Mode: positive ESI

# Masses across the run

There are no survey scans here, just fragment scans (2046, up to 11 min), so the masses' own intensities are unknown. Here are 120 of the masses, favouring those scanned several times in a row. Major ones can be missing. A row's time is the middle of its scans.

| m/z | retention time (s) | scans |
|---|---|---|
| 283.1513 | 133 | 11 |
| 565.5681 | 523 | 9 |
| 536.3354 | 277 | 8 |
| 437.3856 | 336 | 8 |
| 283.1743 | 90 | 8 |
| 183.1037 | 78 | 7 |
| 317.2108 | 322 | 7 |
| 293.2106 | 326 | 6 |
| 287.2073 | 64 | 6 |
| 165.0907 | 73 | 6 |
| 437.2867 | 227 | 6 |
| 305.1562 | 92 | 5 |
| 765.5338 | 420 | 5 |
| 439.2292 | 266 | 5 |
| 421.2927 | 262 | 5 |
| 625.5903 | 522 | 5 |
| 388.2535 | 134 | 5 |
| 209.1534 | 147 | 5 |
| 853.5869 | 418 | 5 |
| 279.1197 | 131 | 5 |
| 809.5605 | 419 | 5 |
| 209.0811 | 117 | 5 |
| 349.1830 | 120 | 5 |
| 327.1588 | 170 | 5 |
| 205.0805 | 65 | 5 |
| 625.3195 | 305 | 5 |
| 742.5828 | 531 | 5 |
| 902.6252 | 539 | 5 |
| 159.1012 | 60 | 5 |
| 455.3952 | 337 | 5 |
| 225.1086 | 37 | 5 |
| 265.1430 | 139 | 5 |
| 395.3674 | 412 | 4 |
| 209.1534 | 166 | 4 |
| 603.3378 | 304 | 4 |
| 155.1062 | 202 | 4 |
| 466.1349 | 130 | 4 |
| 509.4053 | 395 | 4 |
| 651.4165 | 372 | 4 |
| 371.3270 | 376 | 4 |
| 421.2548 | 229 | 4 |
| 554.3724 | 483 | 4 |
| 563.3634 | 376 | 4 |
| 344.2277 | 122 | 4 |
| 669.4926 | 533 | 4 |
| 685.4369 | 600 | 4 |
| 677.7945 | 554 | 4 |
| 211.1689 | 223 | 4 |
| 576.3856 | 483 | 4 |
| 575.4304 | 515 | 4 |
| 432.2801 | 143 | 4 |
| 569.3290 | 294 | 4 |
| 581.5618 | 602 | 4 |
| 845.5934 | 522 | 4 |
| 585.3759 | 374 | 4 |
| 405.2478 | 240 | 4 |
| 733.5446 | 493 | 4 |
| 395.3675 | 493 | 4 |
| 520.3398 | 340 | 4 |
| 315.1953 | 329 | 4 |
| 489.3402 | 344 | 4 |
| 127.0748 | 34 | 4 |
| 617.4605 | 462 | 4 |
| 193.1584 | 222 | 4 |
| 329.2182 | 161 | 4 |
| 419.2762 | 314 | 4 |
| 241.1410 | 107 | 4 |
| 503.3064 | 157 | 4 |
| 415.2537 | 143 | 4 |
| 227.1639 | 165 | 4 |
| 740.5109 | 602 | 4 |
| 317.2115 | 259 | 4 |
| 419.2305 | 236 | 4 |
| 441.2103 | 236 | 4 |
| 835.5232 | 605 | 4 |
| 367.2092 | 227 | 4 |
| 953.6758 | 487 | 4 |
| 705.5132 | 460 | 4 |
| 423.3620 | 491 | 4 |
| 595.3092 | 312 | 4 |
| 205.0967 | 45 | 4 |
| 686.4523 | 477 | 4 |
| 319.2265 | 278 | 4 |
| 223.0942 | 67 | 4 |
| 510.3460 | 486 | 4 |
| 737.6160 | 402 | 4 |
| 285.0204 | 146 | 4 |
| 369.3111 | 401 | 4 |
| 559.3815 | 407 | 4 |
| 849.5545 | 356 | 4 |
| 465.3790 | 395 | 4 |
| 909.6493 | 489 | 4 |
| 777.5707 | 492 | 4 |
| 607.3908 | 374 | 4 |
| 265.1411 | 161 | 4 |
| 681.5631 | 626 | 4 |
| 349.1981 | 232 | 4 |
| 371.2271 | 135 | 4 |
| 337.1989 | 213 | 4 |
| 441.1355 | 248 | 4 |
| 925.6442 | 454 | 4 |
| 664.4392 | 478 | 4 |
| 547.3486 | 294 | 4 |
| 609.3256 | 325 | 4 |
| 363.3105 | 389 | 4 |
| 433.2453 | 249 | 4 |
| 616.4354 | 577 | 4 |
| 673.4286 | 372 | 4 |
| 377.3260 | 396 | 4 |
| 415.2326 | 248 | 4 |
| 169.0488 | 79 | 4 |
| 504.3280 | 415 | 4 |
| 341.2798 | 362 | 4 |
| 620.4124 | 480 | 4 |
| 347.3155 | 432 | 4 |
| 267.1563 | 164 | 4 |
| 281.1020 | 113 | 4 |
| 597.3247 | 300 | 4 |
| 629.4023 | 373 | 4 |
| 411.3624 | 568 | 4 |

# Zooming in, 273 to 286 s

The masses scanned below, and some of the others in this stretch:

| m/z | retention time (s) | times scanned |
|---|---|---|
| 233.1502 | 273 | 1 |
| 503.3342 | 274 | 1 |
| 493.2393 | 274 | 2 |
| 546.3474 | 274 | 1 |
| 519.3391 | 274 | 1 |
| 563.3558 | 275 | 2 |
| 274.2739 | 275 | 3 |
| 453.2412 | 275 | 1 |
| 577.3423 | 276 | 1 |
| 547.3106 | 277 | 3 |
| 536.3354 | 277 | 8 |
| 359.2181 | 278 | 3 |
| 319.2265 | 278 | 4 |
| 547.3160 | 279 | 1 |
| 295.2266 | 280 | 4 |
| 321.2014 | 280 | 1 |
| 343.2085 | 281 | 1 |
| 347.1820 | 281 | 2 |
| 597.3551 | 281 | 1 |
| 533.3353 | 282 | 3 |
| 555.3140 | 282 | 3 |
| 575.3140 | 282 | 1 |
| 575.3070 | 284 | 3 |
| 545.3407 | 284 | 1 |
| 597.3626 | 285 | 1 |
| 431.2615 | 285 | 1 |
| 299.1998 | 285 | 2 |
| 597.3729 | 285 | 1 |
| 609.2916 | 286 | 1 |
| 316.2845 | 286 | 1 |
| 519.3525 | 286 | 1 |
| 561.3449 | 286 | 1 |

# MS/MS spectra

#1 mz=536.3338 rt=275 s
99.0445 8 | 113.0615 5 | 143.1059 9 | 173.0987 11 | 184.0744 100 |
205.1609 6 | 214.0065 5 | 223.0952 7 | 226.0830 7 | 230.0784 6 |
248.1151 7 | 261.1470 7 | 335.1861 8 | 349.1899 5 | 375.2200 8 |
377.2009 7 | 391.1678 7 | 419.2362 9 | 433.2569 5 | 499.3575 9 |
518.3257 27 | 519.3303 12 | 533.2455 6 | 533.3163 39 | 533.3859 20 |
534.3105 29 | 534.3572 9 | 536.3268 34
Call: Tentative composition C26H51NO8P+. This scan alone may not settle the call.

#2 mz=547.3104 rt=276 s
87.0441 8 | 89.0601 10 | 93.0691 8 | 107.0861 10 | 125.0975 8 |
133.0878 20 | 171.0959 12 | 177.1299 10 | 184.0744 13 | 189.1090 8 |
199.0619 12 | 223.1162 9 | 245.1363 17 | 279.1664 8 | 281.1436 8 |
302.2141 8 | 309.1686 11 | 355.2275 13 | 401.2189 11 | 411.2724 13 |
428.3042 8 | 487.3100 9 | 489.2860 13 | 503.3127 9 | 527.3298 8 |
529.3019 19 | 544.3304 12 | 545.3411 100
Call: Fragments with one fitting formula: 93.0691 C7H9+, 89.0601 C4H9O2+, 87.0441 C4H7O2+.

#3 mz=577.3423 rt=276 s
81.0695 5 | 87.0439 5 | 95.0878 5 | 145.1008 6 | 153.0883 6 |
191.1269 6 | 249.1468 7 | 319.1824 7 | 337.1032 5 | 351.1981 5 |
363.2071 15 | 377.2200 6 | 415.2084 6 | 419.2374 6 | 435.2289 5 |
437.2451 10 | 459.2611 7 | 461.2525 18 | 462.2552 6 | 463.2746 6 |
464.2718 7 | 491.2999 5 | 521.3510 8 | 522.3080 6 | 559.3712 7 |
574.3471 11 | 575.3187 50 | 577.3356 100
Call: Fragments with one fitting formula: 145.1008 C11H13+, 87.0439 C4H7O2+, 81.0695 C6H9+.

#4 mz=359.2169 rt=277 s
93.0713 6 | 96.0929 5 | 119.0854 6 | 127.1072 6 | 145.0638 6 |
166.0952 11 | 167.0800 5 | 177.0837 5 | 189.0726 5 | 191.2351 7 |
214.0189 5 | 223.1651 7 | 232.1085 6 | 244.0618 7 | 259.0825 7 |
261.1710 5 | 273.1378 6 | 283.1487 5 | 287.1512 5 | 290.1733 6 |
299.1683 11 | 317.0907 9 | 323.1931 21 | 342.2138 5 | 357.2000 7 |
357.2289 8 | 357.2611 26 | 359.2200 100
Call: Fragments with one fitting formula: 119.0854 C9H11+.

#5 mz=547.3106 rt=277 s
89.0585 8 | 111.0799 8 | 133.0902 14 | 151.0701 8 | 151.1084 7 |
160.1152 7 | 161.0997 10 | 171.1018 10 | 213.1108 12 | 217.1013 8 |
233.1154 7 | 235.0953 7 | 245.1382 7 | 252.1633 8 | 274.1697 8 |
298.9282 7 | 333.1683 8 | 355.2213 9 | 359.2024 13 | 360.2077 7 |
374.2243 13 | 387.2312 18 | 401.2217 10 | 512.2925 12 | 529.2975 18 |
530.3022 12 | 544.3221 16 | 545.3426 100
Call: Neutral losses: H2O to 529.2975. Fragments with one fitting formula: 171.1018 C9H15O3+.

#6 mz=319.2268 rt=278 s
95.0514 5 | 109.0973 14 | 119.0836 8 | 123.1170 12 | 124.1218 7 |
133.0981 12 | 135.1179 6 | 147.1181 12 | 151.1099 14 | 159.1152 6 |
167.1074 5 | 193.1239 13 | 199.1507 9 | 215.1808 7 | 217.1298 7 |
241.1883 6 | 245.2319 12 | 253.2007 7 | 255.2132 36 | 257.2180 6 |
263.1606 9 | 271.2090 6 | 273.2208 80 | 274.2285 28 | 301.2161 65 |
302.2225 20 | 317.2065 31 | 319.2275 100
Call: Ion formula C20H31O3+; adduct and structure open. This scan alone may not settle the call. (p = 0.98).
Assigned peaks:
  m/z 123.1170 C9H15+
  m/z 273.2208 C19H29O+ loss of CH2O2
  m/z 274.2285 C19H30O+•
  m/z 301.2161 C20H29O2+ loss of H2O
  m/z 302.2225 C20H30O2+•
  m/z 319.2275 C20H31O3+ (precursor)

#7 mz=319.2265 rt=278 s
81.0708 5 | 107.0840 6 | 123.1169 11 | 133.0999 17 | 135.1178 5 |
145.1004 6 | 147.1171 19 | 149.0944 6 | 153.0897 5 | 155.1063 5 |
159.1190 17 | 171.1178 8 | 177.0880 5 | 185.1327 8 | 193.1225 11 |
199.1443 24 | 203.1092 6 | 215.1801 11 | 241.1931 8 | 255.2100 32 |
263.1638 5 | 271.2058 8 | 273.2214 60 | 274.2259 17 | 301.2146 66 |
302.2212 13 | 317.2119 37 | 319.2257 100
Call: C20H31O3+; most likely C20H30O3 as [M+H]+. No structure assigned. (p = 0.79).
Structure candidates for C20H30O3 [M+H]+, most likely first:
  Steviol, C=C1CC23CCC4C(C)(C(=O)O)CCCC4(C)C2CCC1(O)C3, p=0.18
  12-Hydroxyabietic acid, CC(C)C1=CC2=CCC3C(C)(C(=O)O)CCCC3(C)C2CC1O, p=0.04
  C=CC1(C)C=C2CCC3C(C)(C(=O)O)CCCC3(C)C2CC1O, p=0.04
  not listed, p=0.74
Assigned peaks:
  m/z 123.1169 C9H15+
  m/z 145.1004 C11H13+
  m/z 147.1171 C11H15+
  m/z 155.1063 C9H15O2+
  m/z 185.1327 C14H17+
  m/z 193.1225 C12H17O2+
  m/z 255.2100 C19H27+ loss of CH2O2 + H2O
  m/z 263.1638 C16H23O3+ loss of C4H8
  m/z 271.2058 C19H27O+ loss of CH4O2
  m/z 273.2214 C19H29O+ loss of CH2O2
  m/z 301.2146 C20H29O2+ loss of H2O
  m/z 319.2257 C20H31O3+ (precursor)

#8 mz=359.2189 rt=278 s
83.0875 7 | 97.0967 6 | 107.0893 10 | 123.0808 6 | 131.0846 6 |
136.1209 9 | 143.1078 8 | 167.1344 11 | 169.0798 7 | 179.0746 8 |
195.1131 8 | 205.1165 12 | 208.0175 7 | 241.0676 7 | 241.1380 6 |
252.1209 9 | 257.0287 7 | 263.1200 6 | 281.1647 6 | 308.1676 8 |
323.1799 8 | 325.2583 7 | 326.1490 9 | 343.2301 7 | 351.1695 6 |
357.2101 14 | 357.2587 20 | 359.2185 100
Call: Tentative composition C20H32NaO4+.

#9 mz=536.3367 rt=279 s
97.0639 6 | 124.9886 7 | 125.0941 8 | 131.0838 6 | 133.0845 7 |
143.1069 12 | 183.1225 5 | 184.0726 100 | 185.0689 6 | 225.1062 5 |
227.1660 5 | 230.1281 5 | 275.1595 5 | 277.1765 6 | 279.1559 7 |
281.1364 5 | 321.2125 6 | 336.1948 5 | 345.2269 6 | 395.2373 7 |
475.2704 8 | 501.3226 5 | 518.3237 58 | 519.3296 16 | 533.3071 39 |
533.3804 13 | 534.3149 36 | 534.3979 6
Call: C26H51NO8P+; most likely C26H50NO8P as [M+H]+. No structure assigned. This scan alone may not settle the call. (p = 0.74).
Assigned peaks:
  m/z 97.0639 C6H9O+
  m/z 143.1069 C8H15O2+
  m/z 184.0726 C5H15NO4P+
  m/z 518.3237 C26H49NO7P+ loss of H2O

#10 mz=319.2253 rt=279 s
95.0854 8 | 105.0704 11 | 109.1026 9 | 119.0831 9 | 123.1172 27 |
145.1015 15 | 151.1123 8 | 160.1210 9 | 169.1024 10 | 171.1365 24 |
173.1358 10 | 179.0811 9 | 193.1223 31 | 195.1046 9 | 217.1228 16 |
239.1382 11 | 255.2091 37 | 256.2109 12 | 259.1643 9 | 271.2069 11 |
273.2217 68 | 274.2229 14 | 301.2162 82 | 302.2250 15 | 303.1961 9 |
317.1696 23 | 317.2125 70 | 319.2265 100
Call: C20H31O3+; most likely C20H30O3 as [M+H]+. No structure assigned. (p = 0.77).
Structure candidates for C20H30O3 [M+H]+, most likely first:
  Steviol, C=C1CC23CCC4C(C)(C(=O)O)CCCC4(C)C2CCC1(O)C3, p=0.17
  12-Hydroxyabietic acid, CC(C)C1=CC2=CCC3C(C)(C(=O)O)CCCC3(C)C2CC1O, p=0.04
  C=CC1(C)C=C2CCC3C(C)(C(=O)O)CCCC3(C)C2CC1O, p=0.04
  not listed, p=0.75
Assigned peaks:
  m/z 95.0854 C7H11+
  m/z 105.0704 C8H9+
  m/z 123.1172 C9H15+
  m/z 145.1015 C11H13+
  m/z 151.1123 C10H15O+
  m/z 193.1223 C12H17O2+
  m/z 217.1228 C14H17O2+
  m/z 255.2091 C19H27+ loss of CH2O2 + H2O
  m/z 273.2217 C19H29O+ loss of CH2O2
  m/z 301.2162 C20H29O2+ loss of H2O
  m/z 303.1961 C19H27O3+ loss of CH4
  m/z 319.2265 C20H31O3+ (precursor)

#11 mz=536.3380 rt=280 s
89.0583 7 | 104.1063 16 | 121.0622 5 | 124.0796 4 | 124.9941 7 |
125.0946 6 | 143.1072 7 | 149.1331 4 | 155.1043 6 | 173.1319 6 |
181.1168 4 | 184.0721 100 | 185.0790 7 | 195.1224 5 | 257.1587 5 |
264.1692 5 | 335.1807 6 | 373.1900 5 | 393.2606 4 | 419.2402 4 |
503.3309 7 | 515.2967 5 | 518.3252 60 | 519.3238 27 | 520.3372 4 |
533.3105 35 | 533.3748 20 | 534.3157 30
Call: Neutral losses: H2O to 518.3252. Fragments with one fitting formula: 173.1319 C13H17+, 104.1063 C5H14NO+. Possible markers: 104.1063 (choline).

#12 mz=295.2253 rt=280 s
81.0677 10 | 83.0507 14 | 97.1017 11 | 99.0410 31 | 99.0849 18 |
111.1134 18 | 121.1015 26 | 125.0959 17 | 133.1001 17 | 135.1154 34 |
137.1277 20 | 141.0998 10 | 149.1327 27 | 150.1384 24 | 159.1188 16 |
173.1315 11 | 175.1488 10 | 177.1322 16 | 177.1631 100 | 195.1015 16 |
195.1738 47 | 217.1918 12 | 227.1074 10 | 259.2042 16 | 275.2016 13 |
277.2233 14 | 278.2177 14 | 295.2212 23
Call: Tentative composition C18H31O3+. This scan alone may not settle the call.

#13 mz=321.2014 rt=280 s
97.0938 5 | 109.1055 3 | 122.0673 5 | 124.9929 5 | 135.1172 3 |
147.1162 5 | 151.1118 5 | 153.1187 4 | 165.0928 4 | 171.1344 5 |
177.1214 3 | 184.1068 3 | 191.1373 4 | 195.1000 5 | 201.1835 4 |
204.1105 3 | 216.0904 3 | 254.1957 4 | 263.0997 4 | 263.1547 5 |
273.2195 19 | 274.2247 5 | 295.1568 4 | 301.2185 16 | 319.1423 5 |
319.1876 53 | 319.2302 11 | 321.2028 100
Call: Fragments with one fitting formula: 151.1118 C10H15O+, 135.1172 C10H15+.

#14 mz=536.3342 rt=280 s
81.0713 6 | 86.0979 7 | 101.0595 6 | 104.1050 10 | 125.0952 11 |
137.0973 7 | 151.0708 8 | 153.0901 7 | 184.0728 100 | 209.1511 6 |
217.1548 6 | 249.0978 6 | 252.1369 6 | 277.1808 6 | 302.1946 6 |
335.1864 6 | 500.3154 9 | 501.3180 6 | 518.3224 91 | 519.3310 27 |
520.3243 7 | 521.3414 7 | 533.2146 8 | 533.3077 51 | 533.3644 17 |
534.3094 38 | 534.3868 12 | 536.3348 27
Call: C26H51NO8P+; most likely C26H50NO8P as [M+H]+. No structure assigned. (p = 0.79). Likely class: Glycerophospholipids.
Assigned peaks:
  m/z 101.0595 C5H9O2+
  m/z 125.0952 C8H13O+
  m/z 153.0901 C9H13O2+
  m/z 184.0728 C5H15NO4P+
  m/z 252.1369 C17H18NO+
  m/z 302.1946 C15H28NO5+
  m/z 518.3224 C26H49NO7P+ loss of H2O
  m/z 536.3348 C26H51NO8P+ (precursor)

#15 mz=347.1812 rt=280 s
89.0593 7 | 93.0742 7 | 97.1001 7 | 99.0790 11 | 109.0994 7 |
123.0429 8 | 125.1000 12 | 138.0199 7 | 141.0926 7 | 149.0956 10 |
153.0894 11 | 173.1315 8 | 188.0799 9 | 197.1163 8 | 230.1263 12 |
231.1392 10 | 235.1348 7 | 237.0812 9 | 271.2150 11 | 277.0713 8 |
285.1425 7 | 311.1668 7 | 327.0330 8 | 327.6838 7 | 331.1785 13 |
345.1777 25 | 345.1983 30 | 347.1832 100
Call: Fragments with one fitting formula: 173.1315 C13H17+, 89.0593 C4H9O2+. Possible markers: 89.0593 (polyethylene glycol unit).

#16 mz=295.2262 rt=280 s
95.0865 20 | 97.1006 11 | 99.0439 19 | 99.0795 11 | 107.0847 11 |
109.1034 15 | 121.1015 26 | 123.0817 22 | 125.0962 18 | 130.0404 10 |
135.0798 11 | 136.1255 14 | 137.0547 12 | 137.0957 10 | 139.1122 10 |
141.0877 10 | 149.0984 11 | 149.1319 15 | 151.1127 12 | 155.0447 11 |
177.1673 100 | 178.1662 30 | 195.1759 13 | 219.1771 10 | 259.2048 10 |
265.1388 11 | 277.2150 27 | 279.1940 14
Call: Tentative composition C18H31O3+.

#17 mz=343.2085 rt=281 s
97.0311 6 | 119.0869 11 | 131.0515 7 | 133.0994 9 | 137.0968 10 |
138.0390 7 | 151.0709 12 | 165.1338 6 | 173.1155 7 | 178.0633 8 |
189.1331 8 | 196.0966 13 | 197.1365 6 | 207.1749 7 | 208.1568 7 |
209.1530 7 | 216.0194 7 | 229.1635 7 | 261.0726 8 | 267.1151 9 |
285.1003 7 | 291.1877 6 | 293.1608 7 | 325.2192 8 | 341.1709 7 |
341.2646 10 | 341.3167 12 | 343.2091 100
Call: Tentative composition C16H32NaO6+. This ion alone may not settle the call.

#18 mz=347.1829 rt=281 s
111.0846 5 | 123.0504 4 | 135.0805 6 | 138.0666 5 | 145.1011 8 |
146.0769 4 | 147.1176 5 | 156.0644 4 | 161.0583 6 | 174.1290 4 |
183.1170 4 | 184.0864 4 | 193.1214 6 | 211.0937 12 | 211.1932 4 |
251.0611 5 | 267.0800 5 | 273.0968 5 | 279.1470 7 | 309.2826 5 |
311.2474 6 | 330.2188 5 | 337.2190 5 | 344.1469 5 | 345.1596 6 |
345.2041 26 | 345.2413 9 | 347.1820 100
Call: Fragments with one fitting formula: 145.1011 C11H13+, 135.0805 C9H11O+.

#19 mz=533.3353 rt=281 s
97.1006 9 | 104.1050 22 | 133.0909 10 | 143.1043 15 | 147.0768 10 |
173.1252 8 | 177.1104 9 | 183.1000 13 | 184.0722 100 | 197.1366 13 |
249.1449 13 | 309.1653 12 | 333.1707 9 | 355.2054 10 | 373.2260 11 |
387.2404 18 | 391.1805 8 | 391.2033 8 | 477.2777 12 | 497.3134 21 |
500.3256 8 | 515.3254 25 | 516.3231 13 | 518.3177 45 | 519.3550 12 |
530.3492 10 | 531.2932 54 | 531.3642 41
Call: Neutral losses: H2O to 515.3254, 2 H2O to 497.3134. Fragments with one fitting formula: 97.1006 C7H13+.

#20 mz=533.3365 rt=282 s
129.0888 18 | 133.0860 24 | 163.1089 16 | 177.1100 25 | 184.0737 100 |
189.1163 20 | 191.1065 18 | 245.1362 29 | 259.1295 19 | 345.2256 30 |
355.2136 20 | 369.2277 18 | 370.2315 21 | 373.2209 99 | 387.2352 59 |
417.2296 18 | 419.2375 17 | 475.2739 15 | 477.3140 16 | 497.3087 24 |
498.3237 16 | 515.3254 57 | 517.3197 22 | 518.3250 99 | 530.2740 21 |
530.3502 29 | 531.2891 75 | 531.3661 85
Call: Neutral losses: H2O to 515.3254. Fragments with one fitting formula: 133.0860 C6H13O3+. Possible markers: 133.0860 (polyethylene glycol unit). Candidate ion formulas, none certain: C25H49N4O6S+ 0.26.

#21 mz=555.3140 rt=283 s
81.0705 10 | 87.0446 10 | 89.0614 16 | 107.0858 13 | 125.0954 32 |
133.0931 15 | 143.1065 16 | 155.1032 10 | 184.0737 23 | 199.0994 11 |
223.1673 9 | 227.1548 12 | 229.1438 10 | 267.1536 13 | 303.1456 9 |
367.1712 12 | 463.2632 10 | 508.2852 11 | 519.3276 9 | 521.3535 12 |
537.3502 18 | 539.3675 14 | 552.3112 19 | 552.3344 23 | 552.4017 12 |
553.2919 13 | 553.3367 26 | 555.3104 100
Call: Fragments with one fitting formula: 143.1065 C8H15O2+, 107.0858 C8H11+, 87.0446 C4H7O2+.

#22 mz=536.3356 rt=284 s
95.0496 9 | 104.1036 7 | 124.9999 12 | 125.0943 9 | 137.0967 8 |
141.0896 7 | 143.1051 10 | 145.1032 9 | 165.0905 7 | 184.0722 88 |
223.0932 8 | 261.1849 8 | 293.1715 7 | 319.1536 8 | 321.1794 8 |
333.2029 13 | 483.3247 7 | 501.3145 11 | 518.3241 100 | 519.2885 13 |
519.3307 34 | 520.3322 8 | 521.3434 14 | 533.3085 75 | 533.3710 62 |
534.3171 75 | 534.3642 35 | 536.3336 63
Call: Tentative composition C26H51NO8P+. This scan alone may not settle the call.

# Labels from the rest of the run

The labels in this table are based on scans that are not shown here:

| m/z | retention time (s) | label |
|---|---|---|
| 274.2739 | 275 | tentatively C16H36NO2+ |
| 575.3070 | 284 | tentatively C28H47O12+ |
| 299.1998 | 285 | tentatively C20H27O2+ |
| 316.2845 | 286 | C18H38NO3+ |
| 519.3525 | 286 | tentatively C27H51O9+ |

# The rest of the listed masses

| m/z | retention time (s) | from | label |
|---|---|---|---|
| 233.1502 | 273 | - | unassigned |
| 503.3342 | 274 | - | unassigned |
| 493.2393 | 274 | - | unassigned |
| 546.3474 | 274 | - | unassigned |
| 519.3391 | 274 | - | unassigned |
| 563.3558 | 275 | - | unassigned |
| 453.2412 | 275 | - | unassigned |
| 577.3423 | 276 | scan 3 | unassigned |
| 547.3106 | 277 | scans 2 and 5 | unassigned |
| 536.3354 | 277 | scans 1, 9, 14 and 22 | probably C26H50NO8P [M+H]+ |
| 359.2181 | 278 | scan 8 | tentatively C20H32NaO4+ |
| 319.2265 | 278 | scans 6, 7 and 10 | probably C20H30O3 [M+H]+ |
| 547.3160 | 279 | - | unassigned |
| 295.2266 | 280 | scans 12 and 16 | tentatively C18H31O3+ |
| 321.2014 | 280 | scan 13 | unassigned |
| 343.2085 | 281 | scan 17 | tentatively C16H32NaO6+ |
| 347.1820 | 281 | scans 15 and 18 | unassigned |
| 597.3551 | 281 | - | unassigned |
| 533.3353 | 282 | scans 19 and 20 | unassigned |
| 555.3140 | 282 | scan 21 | unassigned |
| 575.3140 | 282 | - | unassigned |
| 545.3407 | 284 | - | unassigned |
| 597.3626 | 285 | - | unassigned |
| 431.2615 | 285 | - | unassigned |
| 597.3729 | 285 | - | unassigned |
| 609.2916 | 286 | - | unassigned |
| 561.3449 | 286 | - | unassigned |